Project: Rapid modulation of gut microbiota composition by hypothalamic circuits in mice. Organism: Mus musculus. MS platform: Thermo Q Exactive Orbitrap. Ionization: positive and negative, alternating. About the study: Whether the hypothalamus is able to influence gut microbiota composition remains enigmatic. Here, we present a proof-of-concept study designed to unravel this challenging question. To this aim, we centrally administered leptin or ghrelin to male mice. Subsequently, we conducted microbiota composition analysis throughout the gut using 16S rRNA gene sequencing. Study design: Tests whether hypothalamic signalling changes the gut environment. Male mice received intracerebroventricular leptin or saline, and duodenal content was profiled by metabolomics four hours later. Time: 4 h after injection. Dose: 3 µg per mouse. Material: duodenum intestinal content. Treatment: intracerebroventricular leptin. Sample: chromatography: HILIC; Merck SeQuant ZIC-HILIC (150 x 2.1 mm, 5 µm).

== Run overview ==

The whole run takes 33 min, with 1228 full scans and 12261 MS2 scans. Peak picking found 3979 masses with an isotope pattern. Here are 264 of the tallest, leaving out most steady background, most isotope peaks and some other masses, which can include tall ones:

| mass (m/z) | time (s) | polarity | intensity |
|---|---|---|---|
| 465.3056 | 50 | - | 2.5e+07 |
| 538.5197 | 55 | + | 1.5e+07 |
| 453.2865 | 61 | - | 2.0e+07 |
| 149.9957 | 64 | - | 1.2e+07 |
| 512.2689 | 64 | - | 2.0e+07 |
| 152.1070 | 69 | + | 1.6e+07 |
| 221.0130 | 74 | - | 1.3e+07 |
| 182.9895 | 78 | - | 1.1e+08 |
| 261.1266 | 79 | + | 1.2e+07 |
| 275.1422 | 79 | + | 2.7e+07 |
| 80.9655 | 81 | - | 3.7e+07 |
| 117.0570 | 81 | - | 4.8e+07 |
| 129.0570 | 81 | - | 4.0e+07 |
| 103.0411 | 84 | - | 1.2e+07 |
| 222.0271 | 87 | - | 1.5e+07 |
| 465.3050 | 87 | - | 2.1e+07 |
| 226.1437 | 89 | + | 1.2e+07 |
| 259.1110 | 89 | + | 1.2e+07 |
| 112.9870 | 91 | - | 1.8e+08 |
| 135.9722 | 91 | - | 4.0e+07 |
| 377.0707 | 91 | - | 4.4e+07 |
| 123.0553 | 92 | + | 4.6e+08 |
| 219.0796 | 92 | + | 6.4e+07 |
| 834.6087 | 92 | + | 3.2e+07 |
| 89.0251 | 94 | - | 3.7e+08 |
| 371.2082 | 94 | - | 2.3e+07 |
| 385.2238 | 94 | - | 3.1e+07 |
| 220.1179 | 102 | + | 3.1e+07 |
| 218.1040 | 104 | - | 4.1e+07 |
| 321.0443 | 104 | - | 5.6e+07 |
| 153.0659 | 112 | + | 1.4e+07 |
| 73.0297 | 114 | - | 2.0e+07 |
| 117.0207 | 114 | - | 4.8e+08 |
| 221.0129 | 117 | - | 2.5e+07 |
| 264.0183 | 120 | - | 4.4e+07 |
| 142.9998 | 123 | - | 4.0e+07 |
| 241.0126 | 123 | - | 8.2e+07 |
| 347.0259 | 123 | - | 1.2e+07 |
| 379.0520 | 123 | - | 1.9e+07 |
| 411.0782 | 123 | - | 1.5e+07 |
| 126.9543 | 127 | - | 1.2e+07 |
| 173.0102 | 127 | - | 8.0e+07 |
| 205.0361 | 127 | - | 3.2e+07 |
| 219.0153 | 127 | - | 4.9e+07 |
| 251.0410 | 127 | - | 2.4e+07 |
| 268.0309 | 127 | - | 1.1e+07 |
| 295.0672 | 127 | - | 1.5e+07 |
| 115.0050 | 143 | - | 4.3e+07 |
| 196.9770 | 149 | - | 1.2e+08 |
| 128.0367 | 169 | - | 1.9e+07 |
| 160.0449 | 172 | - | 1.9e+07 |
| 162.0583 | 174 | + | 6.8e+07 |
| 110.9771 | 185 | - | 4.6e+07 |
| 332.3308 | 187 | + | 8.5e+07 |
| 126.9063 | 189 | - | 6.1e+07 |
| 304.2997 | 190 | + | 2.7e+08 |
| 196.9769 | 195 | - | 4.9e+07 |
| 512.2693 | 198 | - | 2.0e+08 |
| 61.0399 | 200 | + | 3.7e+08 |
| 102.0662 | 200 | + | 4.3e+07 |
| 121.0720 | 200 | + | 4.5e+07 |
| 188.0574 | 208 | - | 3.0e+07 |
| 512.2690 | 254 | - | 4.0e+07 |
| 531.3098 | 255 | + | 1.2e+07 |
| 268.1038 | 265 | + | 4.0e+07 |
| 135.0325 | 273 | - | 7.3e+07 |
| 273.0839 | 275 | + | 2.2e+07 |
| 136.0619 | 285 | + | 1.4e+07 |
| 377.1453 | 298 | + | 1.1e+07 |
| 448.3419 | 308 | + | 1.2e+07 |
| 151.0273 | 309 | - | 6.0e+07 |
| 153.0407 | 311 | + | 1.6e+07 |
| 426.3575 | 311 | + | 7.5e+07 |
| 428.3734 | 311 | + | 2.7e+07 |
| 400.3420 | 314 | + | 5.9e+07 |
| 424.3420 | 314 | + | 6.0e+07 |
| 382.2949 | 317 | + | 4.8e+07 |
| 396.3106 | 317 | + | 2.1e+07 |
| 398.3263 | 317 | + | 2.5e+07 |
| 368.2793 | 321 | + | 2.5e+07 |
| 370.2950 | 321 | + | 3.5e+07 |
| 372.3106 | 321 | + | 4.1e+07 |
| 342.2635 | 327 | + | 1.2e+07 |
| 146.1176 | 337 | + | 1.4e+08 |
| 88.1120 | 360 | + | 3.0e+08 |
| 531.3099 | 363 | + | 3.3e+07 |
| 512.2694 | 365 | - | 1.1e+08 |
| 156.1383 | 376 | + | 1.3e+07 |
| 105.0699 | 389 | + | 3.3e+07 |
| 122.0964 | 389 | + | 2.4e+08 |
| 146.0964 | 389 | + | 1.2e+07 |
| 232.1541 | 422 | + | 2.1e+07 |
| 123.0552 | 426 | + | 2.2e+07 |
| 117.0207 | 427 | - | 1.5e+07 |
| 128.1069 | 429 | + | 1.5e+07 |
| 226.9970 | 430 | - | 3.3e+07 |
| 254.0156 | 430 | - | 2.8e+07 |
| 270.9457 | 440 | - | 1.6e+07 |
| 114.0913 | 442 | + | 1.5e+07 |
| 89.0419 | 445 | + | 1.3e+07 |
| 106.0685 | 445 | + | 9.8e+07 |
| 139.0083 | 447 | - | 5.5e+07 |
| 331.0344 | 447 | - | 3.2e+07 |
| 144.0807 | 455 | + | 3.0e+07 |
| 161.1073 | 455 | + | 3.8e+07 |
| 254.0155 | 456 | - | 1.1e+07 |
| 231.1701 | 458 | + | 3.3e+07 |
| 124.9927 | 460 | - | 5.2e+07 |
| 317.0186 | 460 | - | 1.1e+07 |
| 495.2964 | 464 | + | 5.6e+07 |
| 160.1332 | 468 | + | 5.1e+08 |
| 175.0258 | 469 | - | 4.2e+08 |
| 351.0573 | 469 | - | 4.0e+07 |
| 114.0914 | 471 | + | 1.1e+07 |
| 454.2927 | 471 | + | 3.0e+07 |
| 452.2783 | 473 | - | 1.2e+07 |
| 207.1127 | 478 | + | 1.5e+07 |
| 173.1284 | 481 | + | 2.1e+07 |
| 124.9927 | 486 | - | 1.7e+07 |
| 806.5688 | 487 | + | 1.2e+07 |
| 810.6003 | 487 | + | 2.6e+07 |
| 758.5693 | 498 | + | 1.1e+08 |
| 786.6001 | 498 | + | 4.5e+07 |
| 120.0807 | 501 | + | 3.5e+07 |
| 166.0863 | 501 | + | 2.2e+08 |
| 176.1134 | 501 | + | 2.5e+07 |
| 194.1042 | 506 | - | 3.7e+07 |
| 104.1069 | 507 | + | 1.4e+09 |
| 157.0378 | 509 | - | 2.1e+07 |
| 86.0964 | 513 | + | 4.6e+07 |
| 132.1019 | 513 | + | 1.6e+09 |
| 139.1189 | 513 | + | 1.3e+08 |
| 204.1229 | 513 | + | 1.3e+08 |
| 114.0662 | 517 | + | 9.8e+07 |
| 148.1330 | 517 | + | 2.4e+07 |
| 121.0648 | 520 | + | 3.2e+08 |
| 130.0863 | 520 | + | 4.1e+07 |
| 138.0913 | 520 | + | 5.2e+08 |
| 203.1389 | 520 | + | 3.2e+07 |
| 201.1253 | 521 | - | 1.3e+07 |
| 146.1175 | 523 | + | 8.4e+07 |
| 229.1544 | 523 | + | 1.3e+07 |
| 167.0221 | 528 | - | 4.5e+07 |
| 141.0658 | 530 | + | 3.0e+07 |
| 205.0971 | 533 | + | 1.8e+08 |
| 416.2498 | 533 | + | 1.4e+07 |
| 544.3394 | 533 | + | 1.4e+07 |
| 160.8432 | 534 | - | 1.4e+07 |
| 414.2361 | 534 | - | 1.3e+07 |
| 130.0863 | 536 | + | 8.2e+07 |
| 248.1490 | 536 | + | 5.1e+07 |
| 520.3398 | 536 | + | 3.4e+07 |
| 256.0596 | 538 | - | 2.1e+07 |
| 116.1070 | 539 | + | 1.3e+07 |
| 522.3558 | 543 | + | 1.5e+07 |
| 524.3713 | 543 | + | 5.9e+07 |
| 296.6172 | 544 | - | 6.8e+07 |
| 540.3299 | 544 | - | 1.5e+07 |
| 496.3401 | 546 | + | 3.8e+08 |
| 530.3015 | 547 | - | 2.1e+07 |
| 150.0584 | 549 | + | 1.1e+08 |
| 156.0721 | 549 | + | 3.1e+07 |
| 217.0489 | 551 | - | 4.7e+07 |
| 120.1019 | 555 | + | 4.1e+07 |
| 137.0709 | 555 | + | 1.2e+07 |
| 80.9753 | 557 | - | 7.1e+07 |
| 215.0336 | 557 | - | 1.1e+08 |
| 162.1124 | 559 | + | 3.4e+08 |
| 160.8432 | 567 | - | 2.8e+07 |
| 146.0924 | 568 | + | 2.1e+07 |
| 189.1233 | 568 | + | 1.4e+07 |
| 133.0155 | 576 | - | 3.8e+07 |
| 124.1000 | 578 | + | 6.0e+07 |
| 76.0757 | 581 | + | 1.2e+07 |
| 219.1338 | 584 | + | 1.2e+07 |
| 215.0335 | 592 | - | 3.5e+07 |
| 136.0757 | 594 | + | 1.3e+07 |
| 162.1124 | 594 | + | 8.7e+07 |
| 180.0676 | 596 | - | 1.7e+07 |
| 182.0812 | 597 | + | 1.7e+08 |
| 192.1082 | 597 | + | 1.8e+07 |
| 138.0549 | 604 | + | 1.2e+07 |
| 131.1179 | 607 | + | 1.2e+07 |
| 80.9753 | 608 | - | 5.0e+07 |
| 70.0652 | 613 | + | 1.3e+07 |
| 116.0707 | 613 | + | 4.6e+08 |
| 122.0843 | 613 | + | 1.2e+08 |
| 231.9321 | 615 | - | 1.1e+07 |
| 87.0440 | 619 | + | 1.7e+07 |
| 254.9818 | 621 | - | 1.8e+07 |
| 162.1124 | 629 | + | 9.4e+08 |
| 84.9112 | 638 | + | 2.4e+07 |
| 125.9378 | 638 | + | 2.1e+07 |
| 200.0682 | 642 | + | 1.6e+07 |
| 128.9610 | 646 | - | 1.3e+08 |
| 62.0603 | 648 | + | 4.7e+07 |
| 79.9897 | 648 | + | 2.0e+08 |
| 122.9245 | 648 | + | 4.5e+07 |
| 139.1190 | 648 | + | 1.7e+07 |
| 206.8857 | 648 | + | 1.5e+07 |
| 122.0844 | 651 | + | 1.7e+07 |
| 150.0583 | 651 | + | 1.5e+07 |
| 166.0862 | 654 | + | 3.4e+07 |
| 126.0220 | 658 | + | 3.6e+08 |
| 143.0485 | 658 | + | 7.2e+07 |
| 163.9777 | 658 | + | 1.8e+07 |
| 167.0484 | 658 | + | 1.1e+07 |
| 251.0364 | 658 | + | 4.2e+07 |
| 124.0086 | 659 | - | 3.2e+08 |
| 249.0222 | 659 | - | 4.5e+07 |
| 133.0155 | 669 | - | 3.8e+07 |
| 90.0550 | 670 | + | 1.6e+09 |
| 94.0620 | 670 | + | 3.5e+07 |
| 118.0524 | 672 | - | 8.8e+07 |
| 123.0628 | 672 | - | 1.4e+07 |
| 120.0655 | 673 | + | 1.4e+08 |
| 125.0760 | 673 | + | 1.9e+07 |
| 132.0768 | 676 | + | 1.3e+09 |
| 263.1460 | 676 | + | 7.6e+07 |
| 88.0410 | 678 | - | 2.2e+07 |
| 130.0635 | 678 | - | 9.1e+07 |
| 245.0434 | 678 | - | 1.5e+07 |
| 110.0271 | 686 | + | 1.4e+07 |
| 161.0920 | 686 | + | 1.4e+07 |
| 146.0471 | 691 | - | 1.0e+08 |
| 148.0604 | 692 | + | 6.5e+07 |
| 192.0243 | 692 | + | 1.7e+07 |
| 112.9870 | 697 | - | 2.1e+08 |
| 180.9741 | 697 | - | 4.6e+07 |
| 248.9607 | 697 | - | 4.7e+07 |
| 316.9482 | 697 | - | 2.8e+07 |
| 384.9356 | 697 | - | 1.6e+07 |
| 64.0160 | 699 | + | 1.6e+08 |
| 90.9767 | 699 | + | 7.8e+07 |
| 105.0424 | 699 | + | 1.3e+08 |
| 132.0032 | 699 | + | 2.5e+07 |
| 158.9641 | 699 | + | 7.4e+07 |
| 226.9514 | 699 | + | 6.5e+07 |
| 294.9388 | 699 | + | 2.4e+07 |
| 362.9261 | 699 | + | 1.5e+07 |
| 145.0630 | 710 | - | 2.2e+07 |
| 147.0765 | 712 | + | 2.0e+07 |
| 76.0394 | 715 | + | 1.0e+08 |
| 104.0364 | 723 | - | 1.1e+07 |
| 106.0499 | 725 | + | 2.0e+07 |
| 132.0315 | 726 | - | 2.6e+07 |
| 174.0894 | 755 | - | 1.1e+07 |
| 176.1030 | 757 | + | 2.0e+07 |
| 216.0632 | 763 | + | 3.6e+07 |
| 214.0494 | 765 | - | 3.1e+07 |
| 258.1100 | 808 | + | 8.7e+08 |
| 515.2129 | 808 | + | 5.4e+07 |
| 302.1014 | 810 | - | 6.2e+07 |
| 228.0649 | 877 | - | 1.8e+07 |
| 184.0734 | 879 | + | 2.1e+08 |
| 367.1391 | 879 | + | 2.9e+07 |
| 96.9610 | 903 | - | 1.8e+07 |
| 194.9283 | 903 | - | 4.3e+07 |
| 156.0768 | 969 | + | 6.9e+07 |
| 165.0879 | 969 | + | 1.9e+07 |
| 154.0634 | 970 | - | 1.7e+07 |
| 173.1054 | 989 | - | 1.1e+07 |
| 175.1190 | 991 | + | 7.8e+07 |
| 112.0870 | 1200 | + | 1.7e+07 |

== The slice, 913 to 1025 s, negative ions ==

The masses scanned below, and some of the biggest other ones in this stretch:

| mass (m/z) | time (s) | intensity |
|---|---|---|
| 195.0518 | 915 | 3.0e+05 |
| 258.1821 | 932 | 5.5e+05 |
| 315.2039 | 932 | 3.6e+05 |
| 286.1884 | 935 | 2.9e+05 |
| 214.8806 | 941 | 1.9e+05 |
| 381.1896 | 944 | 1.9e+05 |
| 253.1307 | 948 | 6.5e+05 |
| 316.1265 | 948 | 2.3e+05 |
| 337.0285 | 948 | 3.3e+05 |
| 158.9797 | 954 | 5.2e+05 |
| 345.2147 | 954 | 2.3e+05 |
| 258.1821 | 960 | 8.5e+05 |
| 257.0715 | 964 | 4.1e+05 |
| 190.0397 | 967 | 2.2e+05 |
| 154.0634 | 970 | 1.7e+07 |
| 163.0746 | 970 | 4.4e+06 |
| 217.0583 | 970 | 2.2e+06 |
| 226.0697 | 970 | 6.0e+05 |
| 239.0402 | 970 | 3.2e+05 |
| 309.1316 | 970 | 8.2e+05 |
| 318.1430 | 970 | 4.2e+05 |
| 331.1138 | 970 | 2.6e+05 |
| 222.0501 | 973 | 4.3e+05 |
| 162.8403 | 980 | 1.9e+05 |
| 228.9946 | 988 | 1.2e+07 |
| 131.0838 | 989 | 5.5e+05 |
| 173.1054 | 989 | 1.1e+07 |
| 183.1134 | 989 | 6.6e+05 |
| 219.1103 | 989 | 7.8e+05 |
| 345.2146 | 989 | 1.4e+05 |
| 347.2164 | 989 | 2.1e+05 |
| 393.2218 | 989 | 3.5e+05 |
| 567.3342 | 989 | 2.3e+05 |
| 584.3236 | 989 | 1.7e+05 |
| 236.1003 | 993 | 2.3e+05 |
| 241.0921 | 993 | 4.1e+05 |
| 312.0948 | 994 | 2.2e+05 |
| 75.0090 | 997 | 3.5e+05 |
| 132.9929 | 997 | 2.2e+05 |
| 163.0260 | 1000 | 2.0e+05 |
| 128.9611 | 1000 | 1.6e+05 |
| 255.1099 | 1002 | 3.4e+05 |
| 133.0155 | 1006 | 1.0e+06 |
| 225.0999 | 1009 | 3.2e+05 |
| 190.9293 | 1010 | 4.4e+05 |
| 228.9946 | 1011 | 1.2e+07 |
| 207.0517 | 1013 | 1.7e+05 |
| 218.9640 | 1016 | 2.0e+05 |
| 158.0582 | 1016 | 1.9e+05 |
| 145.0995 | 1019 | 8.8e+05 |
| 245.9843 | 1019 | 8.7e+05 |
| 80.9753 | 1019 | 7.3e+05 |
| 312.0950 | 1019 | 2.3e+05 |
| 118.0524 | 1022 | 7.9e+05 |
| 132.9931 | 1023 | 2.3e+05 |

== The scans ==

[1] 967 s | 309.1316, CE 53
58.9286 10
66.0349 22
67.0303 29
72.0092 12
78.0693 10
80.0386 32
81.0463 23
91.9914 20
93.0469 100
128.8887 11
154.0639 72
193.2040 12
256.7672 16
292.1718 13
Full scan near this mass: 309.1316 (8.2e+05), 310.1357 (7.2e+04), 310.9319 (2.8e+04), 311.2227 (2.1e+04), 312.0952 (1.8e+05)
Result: The ion is C12H17N6O4-. Class: Carboxylic acids and derivatives. This ion alone may not settle the call.
Annotated peaks: 66.0349: C4H4N- | 67.0303: C3H3N2- | 72.0092: C2H2NO2- | 80.0386: C4H4N2-• | 81.0463: C4H5N2- | 93.0469: C5H5N2- | 154.0639: C8H10O3-•

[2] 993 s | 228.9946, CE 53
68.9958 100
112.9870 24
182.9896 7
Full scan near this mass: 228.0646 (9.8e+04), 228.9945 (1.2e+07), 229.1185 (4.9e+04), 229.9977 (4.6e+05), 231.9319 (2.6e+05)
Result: Tentative composition C4H3F6O4-.
Annotated peaks: 68.9958: CF3- (loss of C3H3F3O4) | 182.9896: C3HF6O2- (loss of CH2O2)

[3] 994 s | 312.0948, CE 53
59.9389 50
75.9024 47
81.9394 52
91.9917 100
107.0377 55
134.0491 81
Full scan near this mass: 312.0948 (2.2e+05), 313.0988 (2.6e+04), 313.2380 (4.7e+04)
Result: The ion is C11H14N5O6-. A better scan would help confirm this.

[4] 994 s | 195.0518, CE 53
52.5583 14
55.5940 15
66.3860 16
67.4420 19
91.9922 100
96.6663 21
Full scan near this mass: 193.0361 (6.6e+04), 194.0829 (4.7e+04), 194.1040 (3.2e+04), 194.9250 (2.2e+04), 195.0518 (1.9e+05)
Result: Tentative composition C6H11O7-. A better scan would help confirm this. Much of the strong signal is not assigned to this ion.

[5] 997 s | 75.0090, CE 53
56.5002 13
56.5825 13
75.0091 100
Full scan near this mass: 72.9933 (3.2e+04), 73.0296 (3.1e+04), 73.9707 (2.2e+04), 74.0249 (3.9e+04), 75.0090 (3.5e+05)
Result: The ion is C2H3O3-. A better scan would help confirm this.

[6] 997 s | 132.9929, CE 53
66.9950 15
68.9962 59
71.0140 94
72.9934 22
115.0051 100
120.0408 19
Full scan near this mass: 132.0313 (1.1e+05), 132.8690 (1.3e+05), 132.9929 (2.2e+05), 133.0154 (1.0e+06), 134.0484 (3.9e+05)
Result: By mass alone: 71.0140 C3H3O2-. The spectrum may be mixed.

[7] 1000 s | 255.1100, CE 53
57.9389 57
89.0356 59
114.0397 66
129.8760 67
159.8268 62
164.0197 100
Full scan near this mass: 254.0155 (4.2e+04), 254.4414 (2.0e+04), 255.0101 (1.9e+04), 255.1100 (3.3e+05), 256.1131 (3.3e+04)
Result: The ion is C10H15N4O4-. A better scan would help confirm this. Much of the strong signal is not assigned to this ion.

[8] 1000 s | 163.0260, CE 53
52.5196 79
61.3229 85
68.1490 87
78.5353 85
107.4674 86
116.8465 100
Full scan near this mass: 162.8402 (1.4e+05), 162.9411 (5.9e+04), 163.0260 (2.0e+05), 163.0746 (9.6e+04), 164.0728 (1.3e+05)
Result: Tentative composition C6H3N4O2-. A better scan would help confirm this. Much of the strong signal is not assigned to this ion. The spectrum may be mixed.

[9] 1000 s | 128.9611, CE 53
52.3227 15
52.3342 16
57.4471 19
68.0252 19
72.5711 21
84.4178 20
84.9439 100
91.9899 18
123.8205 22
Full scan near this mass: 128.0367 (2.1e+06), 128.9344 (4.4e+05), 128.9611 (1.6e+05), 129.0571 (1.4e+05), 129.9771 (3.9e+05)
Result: Reads as inorganic or metal-containing ion. A better scan would help confirm this. The spectrum may be mixed.

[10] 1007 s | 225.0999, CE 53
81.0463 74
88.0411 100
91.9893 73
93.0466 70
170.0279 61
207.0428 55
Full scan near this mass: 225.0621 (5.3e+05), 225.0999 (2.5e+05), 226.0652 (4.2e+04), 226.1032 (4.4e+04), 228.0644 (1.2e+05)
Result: Tentative composition C9H13N4O3-. A better scan would help confirm this. The spectrum may be mixed.
Annotated peaks: 81.0463: C4H5N2- (loss of C5H8N2O3) | 88.0411: C3H6NO2- (loss of C6H7N3O) | 93.0466: C5H5N2- (loss of C4H8N2O3)

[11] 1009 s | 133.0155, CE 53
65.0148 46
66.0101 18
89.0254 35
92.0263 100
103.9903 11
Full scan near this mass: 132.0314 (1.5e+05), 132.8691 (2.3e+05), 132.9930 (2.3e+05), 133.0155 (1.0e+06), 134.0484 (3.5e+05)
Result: Tentative composition C5HN4O-. Much of the strong signal is not assigned to this ion.

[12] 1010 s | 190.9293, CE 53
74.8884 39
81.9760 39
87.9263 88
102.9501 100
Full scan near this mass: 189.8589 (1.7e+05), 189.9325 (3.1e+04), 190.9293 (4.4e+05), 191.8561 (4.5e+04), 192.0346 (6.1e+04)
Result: Reads as inorganic or metal-containing ion.

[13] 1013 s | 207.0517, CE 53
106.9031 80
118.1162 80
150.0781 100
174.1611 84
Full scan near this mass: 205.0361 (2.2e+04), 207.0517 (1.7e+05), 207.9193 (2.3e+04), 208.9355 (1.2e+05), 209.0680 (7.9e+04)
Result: Tentative composition C7H11O7-. A better scan would help confirm this. Much of the strong signal is not assigned to this ion.

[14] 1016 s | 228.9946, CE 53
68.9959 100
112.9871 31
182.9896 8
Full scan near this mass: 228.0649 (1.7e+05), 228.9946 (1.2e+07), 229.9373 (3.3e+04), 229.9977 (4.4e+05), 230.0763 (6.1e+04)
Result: Tentative composition C4H3F6O4-.
Annotated peaks: 68.9959: CF3- (loss of C3H3F3O4) | 182.9896: C3HF6O2- (loss of CH2O2)

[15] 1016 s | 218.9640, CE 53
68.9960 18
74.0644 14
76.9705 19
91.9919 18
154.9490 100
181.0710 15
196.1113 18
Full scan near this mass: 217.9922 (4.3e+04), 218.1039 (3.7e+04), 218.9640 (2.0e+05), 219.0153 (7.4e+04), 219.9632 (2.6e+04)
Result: Reads as inorganic or metal-containing ion. A better scan would help confirm this.

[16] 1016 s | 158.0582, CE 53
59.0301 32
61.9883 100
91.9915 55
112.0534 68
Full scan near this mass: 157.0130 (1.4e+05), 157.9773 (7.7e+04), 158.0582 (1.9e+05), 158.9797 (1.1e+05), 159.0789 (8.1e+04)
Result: Tentative composition C3H13NO4P-.

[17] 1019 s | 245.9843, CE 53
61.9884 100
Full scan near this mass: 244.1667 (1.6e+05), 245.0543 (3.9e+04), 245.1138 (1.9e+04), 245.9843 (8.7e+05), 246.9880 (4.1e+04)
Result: Candidate ion formulas, none certain: C4H9NO7PS- 0.25.

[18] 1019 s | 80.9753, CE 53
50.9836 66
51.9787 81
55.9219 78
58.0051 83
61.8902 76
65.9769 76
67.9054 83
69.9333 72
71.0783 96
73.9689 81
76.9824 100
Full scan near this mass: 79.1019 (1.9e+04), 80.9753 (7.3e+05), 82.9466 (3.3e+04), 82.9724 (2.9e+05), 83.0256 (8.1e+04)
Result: Reads as inorganic or metal-containing ion.

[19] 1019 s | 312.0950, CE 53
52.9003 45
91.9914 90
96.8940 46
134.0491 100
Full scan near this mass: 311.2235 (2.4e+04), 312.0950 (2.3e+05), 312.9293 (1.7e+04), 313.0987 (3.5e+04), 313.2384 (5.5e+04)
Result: [M+HCOO]- of C10H13N5O4; a weak lead is Adenosine, Nc1ncnc2c1ncn2C1OC(CO)C(O)C1O or something close to it.
Annotated peaks: 134.0491: C7H6N2O-•
Structure candidates for C10H13N5O4 [M+HCOO]-, most likely first: Adenosine, Nc1ncnc2c1ncn2C1OC(CO)C(O)C1O: 0.41 | something else: 0.59

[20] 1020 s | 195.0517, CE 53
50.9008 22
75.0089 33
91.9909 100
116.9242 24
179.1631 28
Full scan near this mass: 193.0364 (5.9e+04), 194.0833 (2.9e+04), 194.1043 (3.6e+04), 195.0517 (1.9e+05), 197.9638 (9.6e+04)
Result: Tentative composition C6H11O7-. A better scan would help confirm this.
Annotated peaks: 75.0089: C2H3O3- (loss of C4H8O4)

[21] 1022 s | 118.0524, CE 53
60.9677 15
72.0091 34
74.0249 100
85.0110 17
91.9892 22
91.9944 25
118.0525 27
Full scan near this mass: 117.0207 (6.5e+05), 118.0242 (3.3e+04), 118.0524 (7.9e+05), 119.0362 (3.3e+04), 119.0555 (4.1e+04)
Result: By mass alone: 74.0249 C2H4NO2-, 72.0091 C2H2NO2-. Possible markers: 74.0249 (glycinate).

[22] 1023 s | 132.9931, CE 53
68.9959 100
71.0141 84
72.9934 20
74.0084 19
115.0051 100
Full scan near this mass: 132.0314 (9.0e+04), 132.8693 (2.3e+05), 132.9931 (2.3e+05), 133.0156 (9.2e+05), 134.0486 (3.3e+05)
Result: By mass alone: 71.0141 C3H3O2-. The spectrum may be mixed.

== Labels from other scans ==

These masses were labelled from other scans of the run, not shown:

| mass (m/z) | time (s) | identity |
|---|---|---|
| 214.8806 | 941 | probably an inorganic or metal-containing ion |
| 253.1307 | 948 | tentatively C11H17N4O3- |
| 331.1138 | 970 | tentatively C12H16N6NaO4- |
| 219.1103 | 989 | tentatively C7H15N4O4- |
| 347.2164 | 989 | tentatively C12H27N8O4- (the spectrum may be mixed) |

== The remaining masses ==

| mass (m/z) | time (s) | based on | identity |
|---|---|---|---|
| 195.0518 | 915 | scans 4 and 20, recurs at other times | tentatively C6H11O7- (the spectrum may be mixed) (perhaps background, or a peak's tail) |
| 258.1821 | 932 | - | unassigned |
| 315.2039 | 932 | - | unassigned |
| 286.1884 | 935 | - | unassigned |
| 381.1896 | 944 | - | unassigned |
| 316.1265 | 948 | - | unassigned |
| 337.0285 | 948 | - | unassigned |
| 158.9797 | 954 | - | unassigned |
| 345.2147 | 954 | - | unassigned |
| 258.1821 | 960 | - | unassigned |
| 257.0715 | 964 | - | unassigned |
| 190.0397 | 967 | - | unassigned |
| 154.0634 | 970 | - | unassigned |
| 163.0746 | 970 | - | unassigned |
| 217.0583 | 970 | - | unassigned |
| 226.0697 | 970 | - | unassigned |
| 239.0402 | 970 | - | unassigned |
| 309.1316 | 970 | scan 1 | probably C12H17N6O4- |
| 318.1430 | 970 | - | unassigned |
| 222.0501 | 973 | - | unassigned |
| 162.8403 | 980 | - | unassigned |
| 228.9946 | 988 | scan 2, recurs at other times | tentatively C4H3F6O4- (perhaps background, or a peak's tail) |
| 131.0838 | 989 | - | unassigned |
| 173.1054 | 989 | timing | probably [M-H]- of the molecule that gives 219.1103 (tentatively C6H14N4O2) |
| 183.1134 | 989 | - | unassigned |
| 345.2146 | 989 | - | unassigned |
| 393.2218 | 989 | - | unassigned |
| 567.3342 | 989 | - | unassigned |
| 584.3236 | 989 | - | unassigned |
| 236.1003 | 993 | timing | probably [M+NO3]- of the molecule that gives 219.1103 (tentatively C6H14N4O2) |
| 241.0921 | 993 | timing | probably [M-H+HCOONa]- of the molecule that gives 219.1103 (tentatively C6H14N4O2) |
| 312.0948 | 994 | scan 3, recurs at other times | probably C11H14N5O6- (perhaps background, or a peak's tail) |
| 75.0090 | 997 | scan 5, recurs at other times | probably C2H3O3- (perhaps background, or a peak's tail) |
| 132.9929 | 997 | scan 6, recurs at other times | unassigned (perhaps background, or a peak's tail) |
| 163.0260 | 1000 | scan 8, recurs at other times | tentatively C6H3N4O2- (the spectrum may be mixed) (perhaps background, or a peak's tail) |
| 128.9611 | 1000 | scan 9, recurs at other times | probably an inorganic or metal-containing ion (perhaps background, or a peak's tail) |
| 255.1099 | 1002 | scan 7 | probably C10H15N4O4- (the spectrum may be mixed) |
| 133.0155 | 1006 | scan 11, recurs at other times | tentatively C5HN4O- (the spectrum may be mixed) (perhaps background, or a peak's tail) |
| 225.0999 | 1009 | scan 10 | tentatively C9H13N4O3- (the spectrum may be mixed) |
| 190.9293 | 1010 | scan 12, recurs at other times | probably an inorganic or metal-containing ion (perhaps background, or a peak's tail) |
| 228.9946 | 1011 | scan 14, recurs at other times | tentatively C4H3F6O4- (perhaps background, or a peak's tail) |
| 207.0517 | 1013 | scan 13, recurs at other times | tentatively C7H11O7- (the spectrum may be mixed) (perhaps background, or a peak's tail) |
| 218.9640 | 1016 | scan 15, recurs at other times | probably an inorganic or metal-containing ion (perhaps background, or a peak's tail) |
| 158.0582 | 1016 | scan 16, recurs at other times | tentatively C3H13NO4P- (perhaps background, or a peak's tail) |
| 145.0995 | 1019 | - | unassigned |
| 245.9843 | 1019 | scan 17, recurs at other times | unassigned (perhaps background, or a peak's tail) |
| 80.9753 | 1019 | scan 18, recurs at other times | probably an inorganic or metal-containing ion (perhaps background, or a peak's tail) |
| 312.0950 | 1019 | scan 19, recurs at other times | tentatively Adenosine or an isomer, C10H13N5O4 [M+HCOO]- (perhaps background, or a peak's tail) |
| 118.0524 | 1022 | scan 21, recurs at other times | unassigned (perhaps background, or a peak's tail) |
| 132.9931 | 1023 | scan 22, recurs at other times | unassigned (perhaps background, or a peak's tail) |

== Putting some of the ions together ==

- At 989 s, 4 masses probably come from one molecule, C6H14N4O2: 219.1103 [M+HCOO]-, 173.1054 [M-H]-, 236.1003 [M+NO3]- and 241.0921 [M-H+HCOONa]-.